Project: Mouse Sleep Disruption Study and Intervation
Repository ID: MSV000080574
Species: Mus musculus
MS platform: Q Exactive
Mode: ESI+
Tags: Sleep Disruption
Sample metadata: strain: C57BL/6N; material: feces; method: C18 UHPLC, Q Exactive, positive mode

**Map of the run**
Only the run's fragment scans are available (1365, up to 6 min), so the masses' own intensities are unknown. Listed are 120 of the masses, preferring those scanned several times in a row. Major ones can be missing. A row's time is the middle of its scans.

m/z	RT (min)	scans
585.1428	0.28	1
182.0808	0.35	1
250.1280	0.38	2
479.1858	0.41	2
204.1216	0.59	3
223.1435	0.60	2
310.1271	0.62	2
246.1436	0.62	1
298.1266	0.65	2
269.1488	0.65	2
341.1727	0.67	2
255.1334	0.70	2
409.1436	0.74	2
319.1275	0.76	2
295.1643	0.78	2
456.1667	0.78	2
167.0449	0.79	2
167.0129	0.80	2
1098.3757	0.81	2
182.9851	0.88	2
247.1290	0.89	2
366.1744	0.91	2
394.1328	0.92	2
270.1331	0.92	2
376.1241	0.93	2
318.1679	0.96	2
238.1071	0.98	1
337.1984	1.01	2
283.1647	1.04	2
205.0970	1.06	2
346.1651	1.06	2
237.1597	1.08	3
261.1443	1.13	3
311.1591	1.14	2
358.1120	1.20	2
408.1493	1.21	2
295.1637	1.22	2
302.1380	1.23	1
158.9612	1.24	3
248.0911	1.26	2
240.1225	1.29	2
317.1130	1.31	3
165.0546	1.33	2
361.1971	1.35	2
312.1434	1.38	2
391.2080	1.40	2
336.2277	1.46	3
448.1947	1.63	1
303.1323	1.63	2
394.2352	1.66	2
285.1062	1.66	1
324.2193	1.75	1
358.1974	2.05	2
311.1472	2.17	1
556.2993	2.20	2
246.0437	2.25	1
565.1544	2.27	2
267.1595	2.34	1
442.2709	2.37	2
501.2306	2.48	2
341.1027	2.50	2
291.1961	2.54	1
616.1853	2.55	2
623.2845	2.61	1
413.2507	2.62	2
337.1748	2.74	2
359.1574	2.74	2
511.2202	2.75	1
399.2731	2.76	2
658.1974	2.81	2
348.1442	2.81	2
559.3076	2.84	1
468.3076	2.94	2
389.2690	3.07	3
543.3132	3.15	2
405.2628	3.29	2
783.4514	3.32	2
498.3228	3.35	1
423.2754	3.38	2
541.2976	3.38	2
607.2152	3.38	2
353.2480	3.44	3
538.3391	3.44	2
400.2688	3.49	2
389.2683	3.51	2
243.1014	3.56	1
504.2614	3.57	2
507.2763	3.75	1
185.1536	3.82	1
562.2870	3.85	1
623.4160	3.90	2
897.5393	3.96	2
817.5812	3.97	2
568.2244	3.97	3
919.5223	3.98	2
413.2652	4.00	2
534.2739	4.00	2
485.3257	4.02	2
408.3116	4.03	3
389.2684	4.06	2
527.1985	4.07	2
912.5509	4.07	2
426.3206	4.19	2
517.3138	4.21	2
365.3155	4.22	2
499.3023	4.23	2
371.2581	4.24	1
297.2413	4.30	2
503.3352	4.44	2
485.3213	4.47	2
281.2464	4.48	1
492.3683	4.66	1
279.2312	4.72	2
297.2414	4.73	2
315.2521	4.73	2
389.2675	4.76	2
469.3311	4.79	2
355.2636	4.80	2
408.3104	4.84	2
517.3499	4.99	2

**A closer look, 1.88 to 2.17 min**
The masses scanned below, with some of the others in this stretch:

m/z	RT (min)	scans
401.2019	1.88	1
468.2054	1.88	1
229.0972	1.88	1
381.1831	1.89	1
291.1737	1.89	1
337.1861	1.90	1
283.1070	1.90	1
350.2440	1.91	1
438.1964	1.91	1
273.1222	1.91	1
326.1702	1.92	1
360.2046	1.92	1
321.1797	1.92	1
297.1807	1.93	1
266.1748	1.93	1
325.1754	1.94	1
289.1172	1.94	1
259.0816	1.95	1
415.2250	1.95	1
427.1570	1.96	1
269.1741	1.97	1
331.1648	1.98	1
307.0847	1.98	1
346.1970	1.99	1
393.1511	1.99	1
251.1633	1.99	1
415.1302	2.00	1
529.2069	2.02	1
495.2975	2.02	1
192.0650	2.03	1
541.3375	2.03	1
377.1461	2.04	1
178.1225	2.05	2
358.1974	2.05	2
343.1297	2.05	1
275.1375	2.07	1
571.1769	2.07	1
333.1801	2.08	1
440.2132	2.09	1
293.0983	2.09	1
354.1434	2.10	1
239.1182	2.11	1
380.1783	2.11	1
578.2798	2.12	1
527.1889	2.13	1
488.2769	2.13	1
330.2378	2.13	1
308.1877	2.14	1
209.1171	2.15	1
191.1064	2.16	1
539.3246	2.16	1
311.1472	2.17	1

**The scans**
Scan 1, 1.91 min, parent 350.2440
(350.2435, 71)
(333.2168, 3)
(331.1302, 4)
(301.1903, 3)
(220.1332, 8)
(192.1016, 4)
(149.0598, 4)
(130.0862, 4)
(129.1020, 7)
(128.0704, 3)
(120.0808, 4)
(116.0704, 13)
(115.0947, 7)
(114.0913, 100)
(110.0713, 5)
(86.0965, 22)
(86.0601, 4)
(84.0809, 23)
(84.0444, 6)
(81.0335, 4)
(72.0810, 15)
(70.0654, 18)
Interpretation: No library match. Candidate ion formulas, none certain: C19H32N3O3+ 0.90; C17H37NO4P+ 0.09. The first would be C19H31N3O3 as [M+H]+. Assuming C19H32N3O3+: assigned product ions: 220.1332 C13H18NO2+, 149.0598 C9H9O2+, 130.0862 C6H12NO2+, 129.1020 C6H13N2O+, 120.0808 C8H10N+, 116.0704 C5H10NO2+, 114.0913 C6H12NO+, 110.0713 C5H8N3+, 86.0965 C5H12N+, 84.0809 C5H10N+, 84.0444 C4H6NO+, 72.0810 C4H10N+, 70.0654 C4H8N+.

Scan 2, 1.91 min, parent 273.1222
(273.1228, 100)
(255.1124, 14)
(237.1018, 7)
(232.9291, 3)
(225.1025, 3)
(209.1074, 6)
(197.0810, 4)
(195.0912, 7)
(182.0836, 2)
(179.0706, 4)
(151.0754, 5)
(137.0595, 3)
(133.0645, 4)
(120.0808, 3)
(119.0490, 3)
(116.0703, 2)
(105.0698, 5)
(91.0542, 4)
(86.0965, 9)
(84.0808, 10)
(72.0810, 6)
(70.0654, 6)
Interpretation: Likely formula C15H16N2O3 ([M+H]+, ion C15H17N2O3+).
Assigned peaks:
- 273.1228: C15H17N2O3+ precursor
- 255.1124: C15H15N2O2+ (loss of H2O)
- 237.1018: C15H13N2O+ (loss of 2 H2O)
- 225.1025: C14H13N2O+ (loss of CH4O2)
- 209.1074: C14H13N2+ (loss of CH2O2 + H2O)
- 195.0912: C13H11N2+ (loss of C2H6O3)
- 182.0836: C12H10N2+•
- 179.0706: C10H11O3+ (loss of C5H6N2)
- 151.0754: C9H11O2+ (loss of C6H6N2O)
- 137.0595: C8H9O2+ (loss of C7H8N2O)
- 133.0645: C9H9O+ (loss of C6H8N2O2)
- 120.0808: C8H10N+ (loss of C7H7NO3)
- 119.0490: C8H7O+ (loss of C7H10N2O2)
- 116.0703: C5H10NO2+ (loss of C10H7NO)
- 105.0698: C8H9+ (loss of C7H8N2O3)
- 91.0542: C7H7+ (loss of C8H10N2O3)
- 86.0965: C5H12N+ (loss of C10H5NO3)
- 84.0808: C5H10N+ (loss of C10H7NO3)
- 72.0810: C4H10N+
- 70.0654: C4H8N+
Chance of each structure for C15H16N2O3 [M+H]+:
- 4-(9H-Pyrido[3,4-b]indol-1-yl)-1,2,4-butanetriol, OCC(O)CC(O)c1nccc2c1[nH]c1ccccc12 0.13
- OCC(O)C(O)Cc1nccc2c1[nH]c1ccccc12 (in silico) 0.05
- something else 0.82

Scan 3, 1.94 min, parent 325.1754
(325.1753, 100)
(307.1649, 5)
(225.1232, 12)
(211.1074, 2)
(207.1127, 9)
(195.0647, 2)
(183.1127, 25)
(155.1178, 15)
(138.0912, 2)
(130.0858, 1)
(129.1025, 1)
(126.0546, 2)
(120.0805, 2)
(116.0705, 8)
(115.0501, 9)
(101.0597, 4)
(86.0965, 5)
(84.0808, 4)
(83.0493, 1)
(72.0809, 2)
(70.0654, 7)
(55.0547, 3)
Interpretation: Ion formula probably C16H25N2O5+.
Assigned peaks:
- 325.1753: C16H25N2O5+ precursor
- 307.1649: C16H23N2O4+ (loss of H2O)
- 225.1232: C11H17N2O3+ (loss of C5H8O2)
- 211.1074: C10H15N2O3+ (loss of C6H10O2)
- 207.1127: C11H15N2O2+ (loss of C5H10O3)
- 195.0647: C10H11O4+ (loss of C6H14N2O)
- 183.1127: C9H15N2O2+ (loss of C7H10O3)
- 155.1178: C8H15N2O+ (loss of C8H10O4)
- 138.0912: C8H12NO+ (loss of C8H13NO4)
- 130.0858: C6H12NO2+ (loss of C10H13NO3)
- 129.1025: C6H13N2O+ (loss of C10H12O4)
- 126.0546: C6H8NO2+ (loss of C10H17NO3)
- 120.0805: C8H10N+
- 116.0705: C5H10NO2+
- 115.0501: C4H7N2O2+
- 101.0597: C5H9O2+
- 86.0965: C5H12N+
- 84.0808: C5H10N+
- 83.0493: C5H7O+
- 72.0809: C4H10N+
- 70.0654: C4H8N+
- 55.0547: C4H7+

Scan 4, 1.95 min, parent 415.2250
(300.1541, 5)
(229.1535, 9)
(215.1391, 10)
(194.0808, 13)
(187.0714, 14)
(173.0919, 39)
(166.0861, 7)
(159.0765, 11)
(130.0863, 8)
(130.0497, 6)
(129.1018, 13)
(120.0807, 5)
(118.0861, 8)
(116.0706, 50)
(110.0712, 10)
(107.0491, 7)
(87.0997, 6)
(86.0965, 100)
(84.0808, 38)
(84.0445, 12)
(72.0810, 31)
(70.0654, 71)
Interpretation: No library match. Candidate ion formulas, none certain: C20H35N2O5S+ 0.26. Small ions: 173.0919 C7H13N2O3+, 130.0863 C6H12NO2+, 130.0497 C5H8NO3+, 120.0807 C8H10N+, 118.0861 C5H12NO2+, 116.0706 C5H10NO2+, 86.0965 C5H12N+, 84.0808 C5H10N+, 84.0445 C4H6NO+, 72.0810 C4H10N+, 70.0654 C4H8N+. Possible markers: 86.0965 (leucine or isoleucine immonium), 84.0808 (lysine or pipecolate immonium), 70.0654 (proline immonium).

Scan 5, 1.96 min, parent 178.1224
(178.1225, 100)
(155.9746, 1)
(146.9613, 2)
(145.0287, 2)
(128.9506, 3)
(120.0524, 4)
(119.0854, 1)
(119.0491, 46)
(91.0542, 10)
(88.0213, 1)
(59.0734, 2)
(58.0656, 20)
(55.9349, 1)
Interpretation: The ion is C11H16NO+. Likely class: Benzene and substituted derivatives.
Assigned peaks:
- 178.1225: C11H16NO+ precursor
- 119.0491: C8H7O+ (loss of C3H9N)
- 91.0542: C7H7+ (loss of C4H9NO)
- 58.0656: C3H8N+ (loss of C8H8O)
Chance of each structure for C11H16NO [M]+:
- (3-formylphenyl)methyl-trimethylazanium, C[N+](C)(C)Cc1cccc(C=O)c1 0.34
- (2-formylphenyl)methyl-trimethylazanium, C[N+](C)(C)Cc1ccccc1C=O 0.27
- trimethyl(phenacyl)azanium, C[N+](C)(C)CC(=O)c1ccccc1 0.16
- (4-formylphenyl)methyl-trimethylazanium, C[N+](C)(C)Cc1ccc(C=O)cc1 0.04
- something else 0.19

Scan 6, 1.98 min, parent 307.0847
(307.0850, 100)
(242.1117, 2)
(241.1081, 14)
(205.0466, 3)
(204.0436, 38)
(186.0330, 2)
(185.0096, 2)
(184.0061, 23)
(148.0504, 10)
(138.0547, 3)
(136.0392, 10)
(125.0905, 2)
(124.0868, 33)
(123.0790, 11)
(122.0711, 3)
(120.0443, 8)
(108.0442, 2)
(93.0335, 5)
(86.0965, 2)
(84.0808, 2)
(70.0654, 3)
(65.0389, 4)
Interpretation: [M+H]+ of C13H14N4O3S, probably Cc1cc(C)nc(NS(=O)(=O)c2ccc(NC=O)cc2)n1. Likely class: Benzene and substituted derivatives.
Assigned peaks:
- 307.0850: C13H15N4O3S+ precursor
- 241.1081: C13H13N4O+ (loss of H2O2S)
- 204.0436: C6H10N3O3S+ (loss of C7H5N)
- 186.0330: C6H8N3O2S+ (piece *S(=O)(=O)Nc1nc(C)cc(C)n1)
- 184.0061: C7H6NO3S+ (piece *S(=O)(=O)c1ccc(NC=O)cc1)
- 148.0504: C7H6N3O+ (loss of C6H9NO2S)
- 138.0547: C7H8NO2+ (loss of C6H7N3OS)
- 136.0392: C7H6NO2+ (loss of C6H9N3OS)
- 124.0868: C6H10N3+ (piece *Nc1nc(C)cc(C)n1)
- 123.0790: C6H9N3+•
- 122.0711: C6H8N3+ (piece *Nc1nc(C)cc(C)n1)
- 120.0443: C7H6NO+ (piece *c1ccc(NC=O)cc1)
- 108.0442: C6H6NO+ (loss of C7H9N3O2S)
- 93.0335: C6H5O+
- 84.0808: C5H10N+
- 70.0654: C4H8N+
- 65.0389: C5H5+
Chance of each structure for C13H14N4O3S [M+H]+:
- Cc1cc(C)nc(NS(=O)(=O)c2ccc(NC=O)cc2)n1 0.73
- something else 0.27

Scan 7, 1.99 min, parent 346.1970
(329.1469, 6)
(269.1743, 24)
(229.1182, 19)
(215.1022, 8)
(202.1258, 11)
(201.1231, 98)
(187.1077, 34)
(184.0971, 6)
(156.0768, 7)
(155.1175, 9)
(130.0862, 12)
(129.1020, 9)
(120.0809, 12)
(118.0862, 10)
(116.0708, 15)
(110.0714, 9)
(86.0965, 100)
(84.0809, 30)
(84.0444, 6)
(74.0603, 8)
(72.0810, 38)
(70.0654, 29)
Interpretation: Likely formula C15H27N3O6 ([M+H]+, ion C15H28N3O6+).
Assigned peaks:
- 229.1182: C10H17N2O4+ (loss of C5H11NO2)
- 215.1022: C9H15N2O4+ (loss of C6H13NO2)
- 201.1231: C9H17N2O3+ (loss of C6H11NO3)
- 187.1077: C8H15N2O3+ (loss of C7H13NO3)
- 184.0971: C9H14NO3+ (loss of C6H14N2O3)
- 156.0768: C6H10N3O2+ (loss of C9H18O4)
- 155.1175: C8H15N2O+ (loss of C7H13NO5)
- 130.0862: C6H12NO2+
- 129.1020: C6H13N2O+
- 120.0809: C8H10N+
- 118.0862: C5H12NO2+
- 116.0708: C5H10NO2+
- 110.0714: C5H8N3+
- 86.0965: C5H12N+
- 84.0809: C5H10N+
- 84.0444: C4H6NO+
- 74.0603: C3H8NO+
- 72.0810: C4H10N+
- 70.0654: C4H8N+
Chance of each structure for C15H27N3O6 [M+H]+:
- Leu-Asp-Val, CC(C)CC(N)C(=O)NC(CC(=O)O)C(=O)NC(C(=O)O)C(C)C 0.14
- Asp-Leu-Val, CC(C)CC(NC(=O)C(N)CC(=O)O)C(=O)NC(C(=O)O)C(C)C 0.13
- Asp-Ile-Val, CCC(C)C(NC(=O)C(N)CC(=O)O)C(=O)NC(C(=O)O)C(C)C 0.08
- Ile-Asp-Val, CCC(C)C(N)C(=O)NC(CC(=O)O)C(=O)NC(C(=O)O)C(C)C 0.05
- something else 0.60

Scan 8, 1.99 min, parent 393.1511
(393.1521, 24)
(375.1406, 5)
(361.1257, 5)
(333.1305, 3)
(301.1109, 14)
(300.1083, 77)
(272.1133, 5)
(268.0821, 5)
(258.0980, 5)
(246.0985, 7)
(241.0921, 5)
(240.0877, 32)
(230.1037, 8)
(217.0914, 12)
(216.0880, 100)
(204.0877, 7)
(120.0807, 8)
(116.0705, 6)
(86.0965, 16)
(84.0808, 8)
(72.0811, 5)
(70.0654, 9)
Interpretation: Tentatively COC(=O)NC(C(=O)OC)C(O)Cc1c(C)nc2n(C)c3nc[nH]c3c(=O)n12 (C16H20N6O6, [M+H]+). Likely class: Carboxylic acids and derivatives.
Assigned peaks:
- 393.1521: C16H21N6O6+ precursor
- 375.1406: C16H19N6O5+ (loss of H2O)
- 361.1257: C15H17N6O5+ (loss of CH4O)
- 300.1083: C14H14N5O3+ (loss of C2H7NO3)
- 230.1037: C11H12N5O+ (loss of C5H9NO5)
- 216.0880: C10H10N5O+ (loss of C6H11NO5)
- 120.0807: C8H10N+
- 116.0705: C5H10NO2+
- 86.0965: C5H12N+
- 84.0808: C5H10N+
- 72.0811: C4H10N+
- 70.0654: C4H8N+
Chance of each structure for C16H20N6O6 [M+H]+:
- COC(=O)NC(C(=O)OC)C(O)Cc1c(C)nc2n(C)c3nc[nH]c3c(=O)n12 0.65
- COC(=O)NC(CC(O)c1c(C)nc2n(C)c3nc[nH]c3c(=O)n12)C(=O)OC (in silico) 0.03
- something else 0.32

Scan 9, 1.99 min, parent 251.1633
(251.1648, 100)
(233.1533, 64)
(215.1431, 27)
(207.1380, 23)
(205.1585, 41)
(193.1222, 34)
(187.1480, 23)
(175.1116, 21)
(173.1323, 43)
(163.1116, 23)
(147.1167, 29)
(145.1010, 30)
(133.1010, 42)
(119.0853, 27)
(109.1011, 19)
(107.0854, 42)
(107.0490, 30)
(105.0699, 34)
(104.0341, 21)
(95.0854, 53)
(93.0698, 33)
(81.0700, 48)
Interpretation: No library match. No formula scored well. Mass differences fit H2O to 233.1533, 2 H2O to 215.1431, CH2O2 to 205.1585, CH2O2 + H2O to 187.1480. Small ions: 173.1323 C13H17+, 147.1167 C11H15+, 145.1010 C11H13+, 133.1010 C10H13+, 119.0853 C9H11+, 109.1011 C8H13+, 107.0854 C8H11+, 105.0699 C8H9+, 95.0854 C7H11+, 93.0698 C7H9+, 81.0700 C6H9+.

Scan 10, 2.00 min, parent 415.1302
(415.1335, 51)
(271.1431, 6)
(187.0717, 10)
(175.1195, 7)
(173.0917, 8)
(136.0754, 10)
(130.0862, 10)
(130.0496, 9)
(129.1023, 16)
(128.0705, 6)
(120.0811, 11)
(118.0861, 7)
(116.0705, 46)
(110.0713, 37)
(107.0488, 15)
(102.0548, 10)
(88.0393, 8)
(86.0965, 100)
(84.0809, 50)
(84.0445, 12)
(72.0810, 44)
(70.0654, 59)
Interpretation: Comes out with scan 8, and the two masses fit one molecule, C16H20N6O6, as [M+H]+ there and [M+Na]+ here. So this ion is probably C16H20N6NaO6+.
Assigned peaks:
- 415.1335: C16H20N6NaO6+ precursor
- 173.0917: C7H13N2O3+
- 136.0754: C8H10NO+
- 130.0862: C6H12NO2+
- 130.0496: C5H8NO3+
- 129.1023: C6H13N2O+
- 128.0705: C6H10NO2+
- 120.0811: C8H10N+
- 118.0861: C5H12NO2+
- 116.0705: C5H10NO2+
- 110.0713: C5H8N3+
- 107.0488: C7H7O+
- 102.0548: C4H8NO2+
- 88.0393: C3H6NO2+
- 86.0965: C5H12N+
- 84.0809: C5H10N+
- 84.0445: C4H6NO+
- 72.0810: C4H10N+
- 70.0654: C4H8N+

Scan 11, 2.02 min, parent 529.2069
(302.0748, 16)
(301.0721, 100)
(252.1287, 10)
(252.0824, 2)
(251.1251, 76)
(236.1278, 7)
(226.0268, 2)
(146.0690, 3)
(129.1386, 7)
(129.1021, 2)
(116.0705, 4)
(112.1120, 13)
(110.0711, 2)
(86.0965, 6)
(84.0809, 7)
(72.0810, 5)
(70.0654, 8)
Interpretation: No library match. No formula scored well. Small ions: 129.1386 C7H17N2+, 112.1120 C7H14N+, 86.0965 C5H12N+, 84.0809 C5H10N+, 70.0654 C4H8N+.

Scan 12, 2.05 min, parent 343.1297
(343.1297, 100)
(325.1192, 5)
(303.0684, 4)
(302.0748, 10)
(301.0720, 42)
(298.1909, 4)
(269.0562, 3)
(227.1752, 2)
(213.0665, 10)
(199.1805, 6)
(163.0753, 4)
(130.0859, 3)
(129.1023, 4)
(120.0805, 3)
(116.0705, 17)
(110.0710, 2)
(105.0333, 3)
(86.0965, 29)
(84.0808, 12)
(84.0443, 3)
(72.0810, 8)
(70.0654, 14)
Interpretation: Ion formula probably C13H24N2NaO5S+. This spectrum alone may not be enough to confirm it.
Assigned peaks:
- 343.1297: C13H24N2NaO5S+ precursor
- 325.1192: C13H22N2NaO4S+ (loss of H2O)
- 269.0562: C9H14N2NaO4S+ (loss of C4H10O)
- 227.1752: C12H23N2O2+ (loss of CHNaO3S)
- 213.0665: C7H14N2NaO2S+ (loss of C6H10O3)
- 199.1805: C11H23N2O+ (loss of C2HNaO4S)
- 163.0753: C10H11O2+
- 130.0859: C6H12NO2+
- 129.1023: C6H13N2O+
- 120.0805: C8H10N+
- 116.0705: C5H10NO2+
- 105.0333: C7H5O+
- 86.0965: C5H12N+
- 84.0808: C5H10N+
- 84.0443: C4H6NO+
- 72.0810: C4H10N+
- 70.0654: C4H8N+

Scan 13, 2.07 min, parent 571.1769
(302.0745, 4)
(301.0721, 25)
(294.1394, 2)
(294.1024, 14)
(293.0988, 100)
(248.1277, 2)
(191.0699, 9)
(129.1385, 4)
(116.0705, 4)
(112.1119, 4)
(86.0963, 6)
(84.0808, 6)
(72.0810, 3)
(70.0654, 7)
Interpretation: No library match. Candidate ion formulas, none certain: C24H31N2O14+ 0.20. Small ions: 86.0963 C5H12N+, 84.0808 C5H10N+, 70.0654 C4H8N+.

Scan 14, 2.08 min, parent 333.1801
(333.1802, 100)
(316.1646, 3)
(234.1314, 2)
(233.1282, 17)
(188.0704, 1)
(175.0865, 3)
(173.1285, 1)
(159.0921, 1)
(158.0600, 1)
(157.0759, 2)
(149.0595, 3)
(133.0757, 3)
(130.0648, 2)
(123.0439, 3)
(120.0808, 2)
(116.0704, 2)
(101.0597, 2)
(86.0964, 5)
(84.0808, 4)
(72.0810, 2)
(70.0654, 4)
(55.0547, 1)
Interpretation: Ion formula probably C18H25N2O4+. This spectrum alone may not be enough to confirm it.
Assigned peaks:
- 333.1802: C18H25N2O4+ precursor
- 233.1282: C13H17N2O2+ (loss of C5H8O2)
- 188.0704: C11H10NO2+ (loss of C7H15NO2)
- 175.0865: C10H11N2O+ (loss of C8H14O3)
- 173.1285: C8H17N2O2+ (loss of C10H8O2)
- 159.0921: C10H11N2+ (loss of C8H14O4)
- 158.0600: C10H8NO+ (loss of C8H17NO3)
- 157.0759: C10H9N2+ (loss of C8H16O4)
- 149.0595: C9H9O2+ (loss of C9H16N2O2)
- 133.0757: C8H9N2+
- 130.0648: C9H8N+
- 123.0439: C7H7O2+
- 120.0808: C8H10N+
- 116.0704: C5H10NO2+
- 101.0597: C5H9O2+
- 86.0964: C5H12N+
- 84.0808: C5H10N+
- 72.0810: C4H10N+
- 70.0654: C4H8N+
- 55.0547: C4H7+

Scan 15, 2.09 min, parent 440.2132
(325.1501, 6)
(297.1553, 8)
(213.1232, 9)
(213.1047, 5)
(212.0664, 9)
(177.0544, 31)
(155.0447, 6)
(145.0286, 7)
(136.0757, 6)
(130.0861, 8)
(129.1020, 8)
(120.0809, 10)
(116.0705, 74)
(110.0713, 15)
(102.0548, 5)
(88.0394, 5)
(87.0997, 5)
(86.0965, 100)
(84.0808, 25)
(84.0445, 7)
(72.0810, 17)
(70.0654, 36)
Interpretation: Ion formula probably C19H30N5O7+.
Assigned peaks:
- 325.1501: C14H21N4O5+ (loss of C5H9NO2)
- 297.1553: C13H21N4O4+ (loss of C6H9NO3)
- 213.1232: C10H17N2O3+
- 212.0664: C8H10N3O4+
- 177.0544: C10H9O3+
- 155.0447: C6H7N2O3+
- 145.0286: C9H5O2+
- 136.0757: C8H10NO+
- 130.0861: C6H12NO2+
- 129.1020: C6H13N2O+
- 120.0809: C8H10N+
- 116.0705: C5H10NO2+
- 110.0713: C5H8N3+
- 102.0548: C4H8NO2+
- 88.0394: C3H6NO2+
- 86.0965: C5H12N+
- 84.0808: C5H10N+
- 84.0445: C4H6NO+
- 72.0810: C4H10N+
- 70.0654: C4H8N+

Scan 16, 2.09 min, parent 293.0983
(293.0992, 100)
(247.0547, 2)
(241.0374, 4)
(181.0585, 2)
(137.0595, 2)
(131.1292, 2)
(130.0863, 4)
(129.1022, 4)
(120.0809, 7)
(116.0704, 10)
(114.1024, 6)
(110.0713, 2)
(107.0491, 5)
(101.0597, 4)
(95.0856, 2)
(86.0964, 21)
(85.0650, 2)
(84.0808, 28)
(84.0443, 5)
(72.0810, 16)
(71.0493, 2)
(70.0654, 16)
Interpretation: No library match. Candidate ion formulas, none certain: C10H17N2O8+ 0.40. Small ions: 116.0704 C5H10NO2+, 95.0856 C7H11+, 86.0964 C5H12N+, 85.0650 C5H9O+, 84.0808 C5H10N+, 84.0443 C4H6NO+, 72.0810 C4H10N+, 71.0493 C4H7O+, 70.0654 C4H8N+. Possible markers: 86.0964 (leucine or isoleucine immonium), 84.0808 (lysine or pipecolate immonium), 84.0443 (glutamate or glutamine fragment).

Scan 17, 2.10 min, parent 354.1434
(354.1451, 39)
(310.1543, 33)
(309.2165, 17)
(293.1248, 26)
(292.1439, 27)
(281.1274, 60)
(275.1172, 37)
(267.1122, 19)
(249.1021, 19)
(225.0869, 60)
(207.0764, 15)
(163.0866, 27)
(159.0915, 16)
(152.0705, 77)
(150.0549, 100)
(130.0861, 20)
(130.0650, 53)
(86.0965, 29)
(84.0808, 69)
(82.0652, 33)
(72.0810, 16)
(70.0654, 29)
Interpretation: Tentatively Cc1ncc(CO)c(C2NC(C(=O)O)Cc3c2[nH]c2ccccc32)c1O (C19H19N3O4, [M+H]+).
Assigned peaks:
- 354.1451: C19H20N3O4+ precursor
- 310.1543: C18H20N3O2+ (loss of CO2)
- 292.1439: C18H18N3O+ (loss of CH2O3)
- 281.1274: C17H17N2O2+ (loss of C2H3NO2)
- 275.1172: C18H15N2O+ (loss of CH5NO3)
- 267.1122: C16H15N2O2+ (loss of C3H5NO2)
- 249.1021: C16H13N2O+ (loss of C3H7NO3)
- 225.0869: C10H13N2O4+ (loss of C9H7N)
- 207.0764: C10H11N2O3+ (loss of C9H9NO)
- 163.0866: C9H11N2O+ (loss of C10H9NO3)
- 159.0915: C10H11N2+ (loss of C9H9NO4)
- 152.0705: C8H10NO2+
- 150.0549: C8H8NO2+
- 130.0861: C6H12NO2+
- 130.0650: C9H8N+
- 86.0965: C5H12N+
- 84.0808: C5H10N+
- 82.0652: C5H8N+
- 72.0810: C4H10N+
- 70.0654: C4H8N+
Chance of each structure for C19H19N3O4 [M+H]+:
- Cc1ncc(CO)c(C2NC(C(=O)O)Cc3c2[nH]c2ccccc32)c1O 0.53
- something else 0.47

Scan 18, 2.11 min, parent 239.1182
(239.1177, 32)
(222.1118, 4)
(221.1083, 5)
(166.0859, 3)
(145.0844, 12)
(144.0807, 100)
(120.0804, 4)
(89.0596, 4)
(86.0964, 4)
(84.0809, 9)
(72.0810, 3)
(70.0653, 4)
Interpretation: Ion formula probably C15H15N2O+.
Assigned peaks:
- 239.1177: C15H15N2O+ precursor
- 221.1083: C15H13N2+ (loss of H2O)
- 144.0807: C10H10N+ (loss of C5H5NO)
- 120.0804: C8H10N+ (loss of C7H5NO)
- 84.0809: C5H10N+ (loss of C10H5NO)
- 70.0653: C4H8N+ (loss of C11H7NO)
Chance of each structure for C15H14N2O [M+H]+:
- O=c1ccccn1CCc1c[nH]c2ccccc12 (in silico) 0.11
- 1-[2-(1H-indol-3-yl)ethyl]pyrrole-2-carbaldehyde, O=Cc1cccn1CCc1c[nH]c2ccccc12 0.05
- something else 0.84

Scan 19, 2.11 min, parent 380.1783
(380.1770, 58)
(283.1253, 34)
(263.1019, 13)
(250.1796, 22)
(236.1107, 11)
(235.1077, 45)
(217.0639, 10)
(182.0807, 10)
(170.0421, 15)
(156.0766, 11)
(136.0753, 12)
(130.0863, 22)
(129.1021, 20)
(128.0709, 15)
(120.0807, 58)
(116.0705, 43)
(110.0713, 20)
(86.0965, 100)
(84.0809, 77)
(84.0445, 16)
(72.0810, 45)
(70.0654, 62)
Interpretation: Likely formula C16H27N3O6 ([M+Na]+, ion C16H27N3NaO6+). Likely class: Carboxylic acids and derivatives. Another ion of the same compound would help confirm this.
Assigned peaks:
- 380.1770: C16H27N3NaO6+ precursor
- 283.1253: C11H20N2NaO5+ (loss of C5H7NO)
- 263.1019: C13H15N2O4+
- 250.1796: C15H24NO2+ (loss of CH3N2NaO4)
- 235.1077: C12H15N2O3+
- 182.0807: C9H12NO3+ (loss of C7H15N2NaO3)
- 170.0421: C5H9NNaO4+
- 156.0766: C6H10N3O2+
- 136.0753: C8H10NO+
- 130.0863: C6H12NO2+
- 129.1021: C6H13N2O+
- 128.0709: C6H10NO2+
- 120.0807: C8H10N+
- 116.0705: C5H10NO2+
- 110.0713: C5H8N3+
- 86.0965: C5H12N+
- 84.0809: C5H10N+
- 84.0445: C4H6NO+
- 72.0810: C4H10N+
- 70.0654: C4H8N+

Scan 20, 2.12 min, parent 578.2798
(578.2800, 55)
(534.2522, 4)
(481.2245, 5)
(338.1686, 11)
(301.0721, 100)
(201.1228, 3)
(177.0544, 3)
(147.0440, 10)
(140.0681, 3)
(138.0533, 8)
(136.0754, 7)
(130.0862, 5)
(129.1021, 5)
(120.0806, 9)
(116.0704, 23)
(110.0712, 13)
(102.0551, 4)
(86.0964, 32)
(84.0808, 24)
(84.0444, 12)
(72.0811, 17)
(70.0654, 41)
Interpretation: Likely formula C25H41N5O9 ([M+Na]+, ion C25H41N5NaO9+). A better scan would help confirm this.
Assigned peaks:
- 578.2800: C25H41N5NaO9+ precursor
- 481.2245: C20H34N4NaO8+ (loss of C5H7NO)
- 147.0440: C9H7O2+
- 136.0754: C8H10NO+
- 130.0862: C6H12NO2+
- 129.1021: C6H13N2O+
- 120.0806: C8H10N+
- 116.0704: C5H10NO2+
- 110.0712: C5H8N3+
- 102.0551: C4H8NO2+
- 86.0964: C5H12N+
- 84.0808: C5H10N+
- 84.0444: C4H6NO+
- 72.0811: C4H10N+
- 70.0654: C4H8N+

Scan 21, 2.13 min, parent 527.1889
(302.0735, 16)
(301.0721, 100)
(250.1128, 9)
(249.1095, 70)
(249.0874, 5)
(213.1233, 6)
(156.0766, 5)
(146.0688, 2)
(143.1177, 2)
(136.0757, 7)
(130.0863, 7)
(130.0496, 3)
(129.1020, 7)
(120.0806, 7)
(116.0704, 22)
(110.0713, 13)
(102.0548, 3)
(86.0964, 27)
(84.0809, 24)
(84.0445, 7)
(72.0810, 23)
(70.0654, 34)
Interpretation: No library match. No formula scored well. Small ions: 120.0806 C8H10N+, 116.0704 C5H10NO2+, 86.0964 C5H12N+, 84.0809 C5H10N+, 84.0445 C4H6NO+, 72.0810 C4H10N+, 70.0654 C4H8N+. Possible markers: 84.0809 (lysine or pipecolate immonium), 70.0654 (proline immonium).

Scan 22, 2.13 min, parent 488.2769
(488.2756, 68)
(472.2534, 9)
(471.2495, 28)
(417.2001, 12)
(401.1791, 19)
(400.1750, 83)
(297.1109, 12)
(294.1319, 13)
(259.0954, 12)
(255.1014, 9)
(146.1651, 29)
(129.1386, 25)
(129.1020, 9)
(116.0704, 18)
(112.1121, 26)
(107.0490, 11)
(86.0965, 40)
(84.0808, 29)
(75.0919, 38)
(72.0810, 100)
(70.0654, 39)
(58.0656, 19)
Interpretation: Ion formula probably C26H38N3O6+. A better scan would help confirm this.
Assigned peaks:
- 488.2756: C26H38N3O6+ precursor
- 471.2495: C26H35N2O6+ (loss of NH3)
- 417.2001: C22H29N2O6+ (loss of C4H9N)
- 400.1750: C22H26NO6+ (loss of C4H12N2)
- 297.1109: C18H17O4+ (loss of C8H21N3O2)
- 294.1319: C15H20NO5+ (loss of C11H18N2O)
- 259.0954: C15H15O4+
- 255.1014: C16H15O3+
- 146.1651: C7H20N3+
- 129.1386: C7H17N2+
- 129.1020: C6H13N2O+
- 116.0704: C5H10NO2+
- 112.1121: C7H14N+
- 107.0490: C7H7O+
- 86.0965: C5H12N+
- 84.0808: C5H10N+
- 75.0919: C3H11N2+
- 72.0810: C4H10N+
- 70.0654: C4H8N+
- 58.0656: C3H8N+

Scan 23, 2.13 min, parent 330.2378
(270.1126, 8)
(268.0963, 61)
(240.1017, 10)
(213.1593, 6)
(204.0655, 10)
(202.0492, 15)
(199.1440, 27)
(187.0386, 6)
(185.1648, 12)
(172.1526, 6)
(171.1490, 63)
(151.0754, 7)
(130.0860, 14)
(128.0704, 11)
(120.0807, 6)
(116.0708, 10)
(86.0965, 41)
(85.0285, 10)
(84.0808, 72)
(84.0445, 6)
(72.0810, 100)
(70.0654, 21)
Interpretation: Tentatively Val-Val-Ile, CCC(C)C(NC(=O)C(NC(=O)C(N)C(C)C)C(C)C)C(=O)O or a related isomer (C16H31N3O4, [M+H]+). A better scan would help confirm this.
Assigned peaks:
- 213.1593: C11H21N2O2+ (loss of C5H11NO2)
- 199.1440: C10H19N2O2+ (loss of C6H13NO2)
- 185.1648: C10H21N2O+ (loss of C6H11NO3)
- 171.1490: C9H19N2O+ (loss of C7H13NO3)
- 151.0754: C9H11O2+
- 130.0860: C6H12NO2+
- 128.0704: C6H10NO2+
- 120.0807: C8H10N+
- 116.0708: C5H10NO2+
- 86.0965: C5H12N+
- 85.0285: C4H5O2+
- 84.0808: C5H10N+
- 84.0445: C4H6NO+
- 72.0810: C4H10N+
- 70.0654: C4H8N+
Chance of each structure for C16H31N3O4 [M+H]+:
- Val-Val-Ile, CCC(C)C(NC(=O)C(NC(=O)C(N)C(C)C)C(C)C)C(=O)O 0.17
- Val-Ile-Val, CCC(C)C(NC(=O)C(N)C(C)C)C(=O)NC(C(=O)O)C(C)C 0.10
- something else 0.73

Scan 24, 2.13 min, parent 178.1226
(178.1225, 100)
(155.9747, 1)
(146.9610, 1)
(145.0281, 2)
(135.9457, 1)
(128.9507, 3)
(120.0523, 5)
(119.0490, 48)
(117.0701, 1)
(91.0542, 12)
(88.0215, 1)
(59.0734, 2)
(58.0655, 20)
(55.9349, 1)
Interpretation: The ion is C11H16NO+. Likely class: Benzene and substituted derivatives.
Assigned peaks:
- 178.1225: C11H16NO+ precursor
- 119.0490: C8H7O+ (loss of C3H9N)
- 91.0542: C7H7+ (loss of C4H9NO)
- 58.0655: C3H8N+ (loss of C8H8O)
Chance of each structure for C11H16NO [M]+:
- (3-formylphenyl)methyl-trimethylazanium, C[N+](C)(C)Cc1cccc(C=O)c1 0.34
- (2-formylphenyl)methyl-trimethylazanium, C[N+](C)(C)Cc1ccccc1C=O 0.27
- trimethyl(phenacyl)azanium, C[N+](C)(C)CC(=O)c1ccccc1 0.16
- (4-formylphenyl)methyl-trimethylazanium, C[N+](C)(C)Cc1ccc(C=O)cc1 0.04
- something else 0.19

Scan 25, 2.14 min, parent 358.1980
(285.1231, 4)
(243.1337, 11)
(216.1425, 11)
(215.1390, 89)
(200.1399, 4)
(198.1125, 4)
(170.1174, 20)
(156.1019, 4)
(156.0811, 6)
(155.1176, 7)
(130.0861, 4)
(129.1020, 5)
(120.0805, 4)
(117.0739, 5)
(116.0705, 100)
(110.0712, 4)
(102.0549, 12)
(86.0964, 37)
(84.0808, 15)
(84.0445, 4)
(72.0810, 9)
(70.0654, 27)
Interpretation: Elutes with scan 19, and the two masses fit one molecule, C16H27N3O6, as [M+Na]+ there and [M+H]+ here. The ion is then C16H28N3O6+.
Assigned peaks:
- 215.1390: C10H19N2O3+ (loss of C6H9NO3)
- 198.1125: C10H16NO3+ (loss of C6H12N2O3)
- 130.0861: C6H12NO2+
- 129.1020: C6H13N2O+
- 120.0805: C8H10N+
- 116.0705: C5H10NO2+
- 110.0712: C5H8N3+
- 86.0964: C5H12N+
- 84.0808: C5H10N+
- 84.0445: C4H6NO+
- 72.0810: C4H10N+
- 70.0654: C4H8N+

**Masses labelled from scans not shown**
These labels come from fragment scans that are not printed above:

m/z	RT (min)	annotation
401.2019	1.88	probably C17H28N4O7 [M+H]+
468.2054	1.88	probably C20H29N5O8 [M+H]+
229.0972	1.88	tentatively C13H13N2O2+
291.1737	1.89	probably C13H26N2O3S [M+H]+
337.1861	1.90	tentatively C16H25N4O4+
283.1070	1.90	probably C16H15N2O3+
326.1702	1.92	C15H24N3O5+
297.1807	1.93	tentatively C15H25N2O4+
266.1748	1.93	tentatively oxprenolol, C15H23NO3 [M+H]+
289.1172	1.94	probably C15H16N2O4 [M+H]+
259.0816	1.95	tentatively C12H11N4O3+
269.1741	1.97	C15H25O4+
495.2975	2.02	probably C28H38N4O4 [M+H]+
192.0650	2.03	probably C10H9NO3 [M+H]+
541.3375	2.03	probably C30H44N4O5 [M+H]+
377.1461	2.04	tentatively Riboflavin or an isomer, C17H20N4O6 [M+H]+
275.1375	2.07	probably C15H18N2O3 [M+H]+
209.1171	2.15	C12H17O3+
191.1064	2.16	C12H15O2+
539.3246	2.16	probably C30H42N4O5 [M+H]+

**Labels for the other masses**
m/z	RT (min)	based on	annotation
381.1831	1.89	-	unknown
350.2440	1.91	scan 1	unknown
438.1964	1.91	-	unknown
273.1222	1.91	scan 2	probably C15H16N2O3 [M+H]+
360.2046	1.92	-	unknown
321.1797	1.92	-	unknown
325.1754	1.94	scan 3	tentatively C16H25N2O5+
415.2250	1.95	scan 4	unknown
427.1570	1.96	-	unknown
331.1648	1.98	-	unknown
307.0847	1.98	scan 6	likely Cc1cc(C)nc(NS(=O)(=O)c2ccc(NC=O)cc2)n1, C13H14N4O3S [M+H]+
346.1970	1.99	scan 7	probably C15H27N3O6 [M+H]+
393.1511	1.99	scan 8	tentatively COC(=O)NC(C(=O)OC)C(O)Cc1c(C)nc2n(C)c3nc[nH]c3c(=O)n12, C16H20N6O6 [M+H]+
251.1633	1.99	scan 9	unknown
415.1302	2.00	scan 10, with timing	probably [M+Na]+ of the molecule that gives 393.1511 (C16H20N6O6)
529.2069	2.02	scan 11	unknown
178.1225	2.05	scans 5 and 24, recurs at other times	C11H16NO+ (perhaps background, or a peak's tail)
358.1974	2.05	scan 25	probably C16H27N3O6 [M+H]+
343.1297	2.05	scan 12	tentatively C13H24N2NaO5S+
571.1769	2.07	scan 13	unknown
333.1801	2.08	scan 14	tentatively C18H25N2O4+
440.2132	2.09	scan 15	tentatively C19H30N5O7+
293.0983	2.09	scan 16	unknown
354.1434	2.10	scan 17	tentatively Cc1ncc(CO)c(C2NC(C(=O)O)Cc3c2[nH]c2ccccc32)c1O, C19H19N3O4 [M+H]+
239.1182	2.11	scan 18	tentatively C15H15N2O+
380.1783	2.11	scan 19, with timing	probably [M+Na]+ of the molecule that gives 358.1974 (C16H27N3O6)
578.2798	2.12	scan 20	probably C25H41N5O9 [M+Na]+
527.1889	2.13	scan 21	unknown
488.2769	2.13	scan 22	tentatively C26H38N3O6+
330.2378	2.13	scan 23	tentatively Val-Val-Ile or an isomer, C16H31N3O4 [M+H]+
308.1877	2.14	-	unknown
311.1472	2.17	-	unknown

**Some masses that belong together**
- At 1.99 min, 2 masses probably come from one molecule, tentatively COC(=O)NC(C(=O)OC)C(O)Cc1c(C)nc2n(C)c3nc[nH]c3c(=O)n12 (C16H20N6O6): 393.1511 [M+H]+ and 415.1302 [M+Na]+.
- At 2.05 min, 2 masses probably come from one molecule, C16H27N3O6: 358.1974 [M+H]+ and 380.1783 [M+Na]+.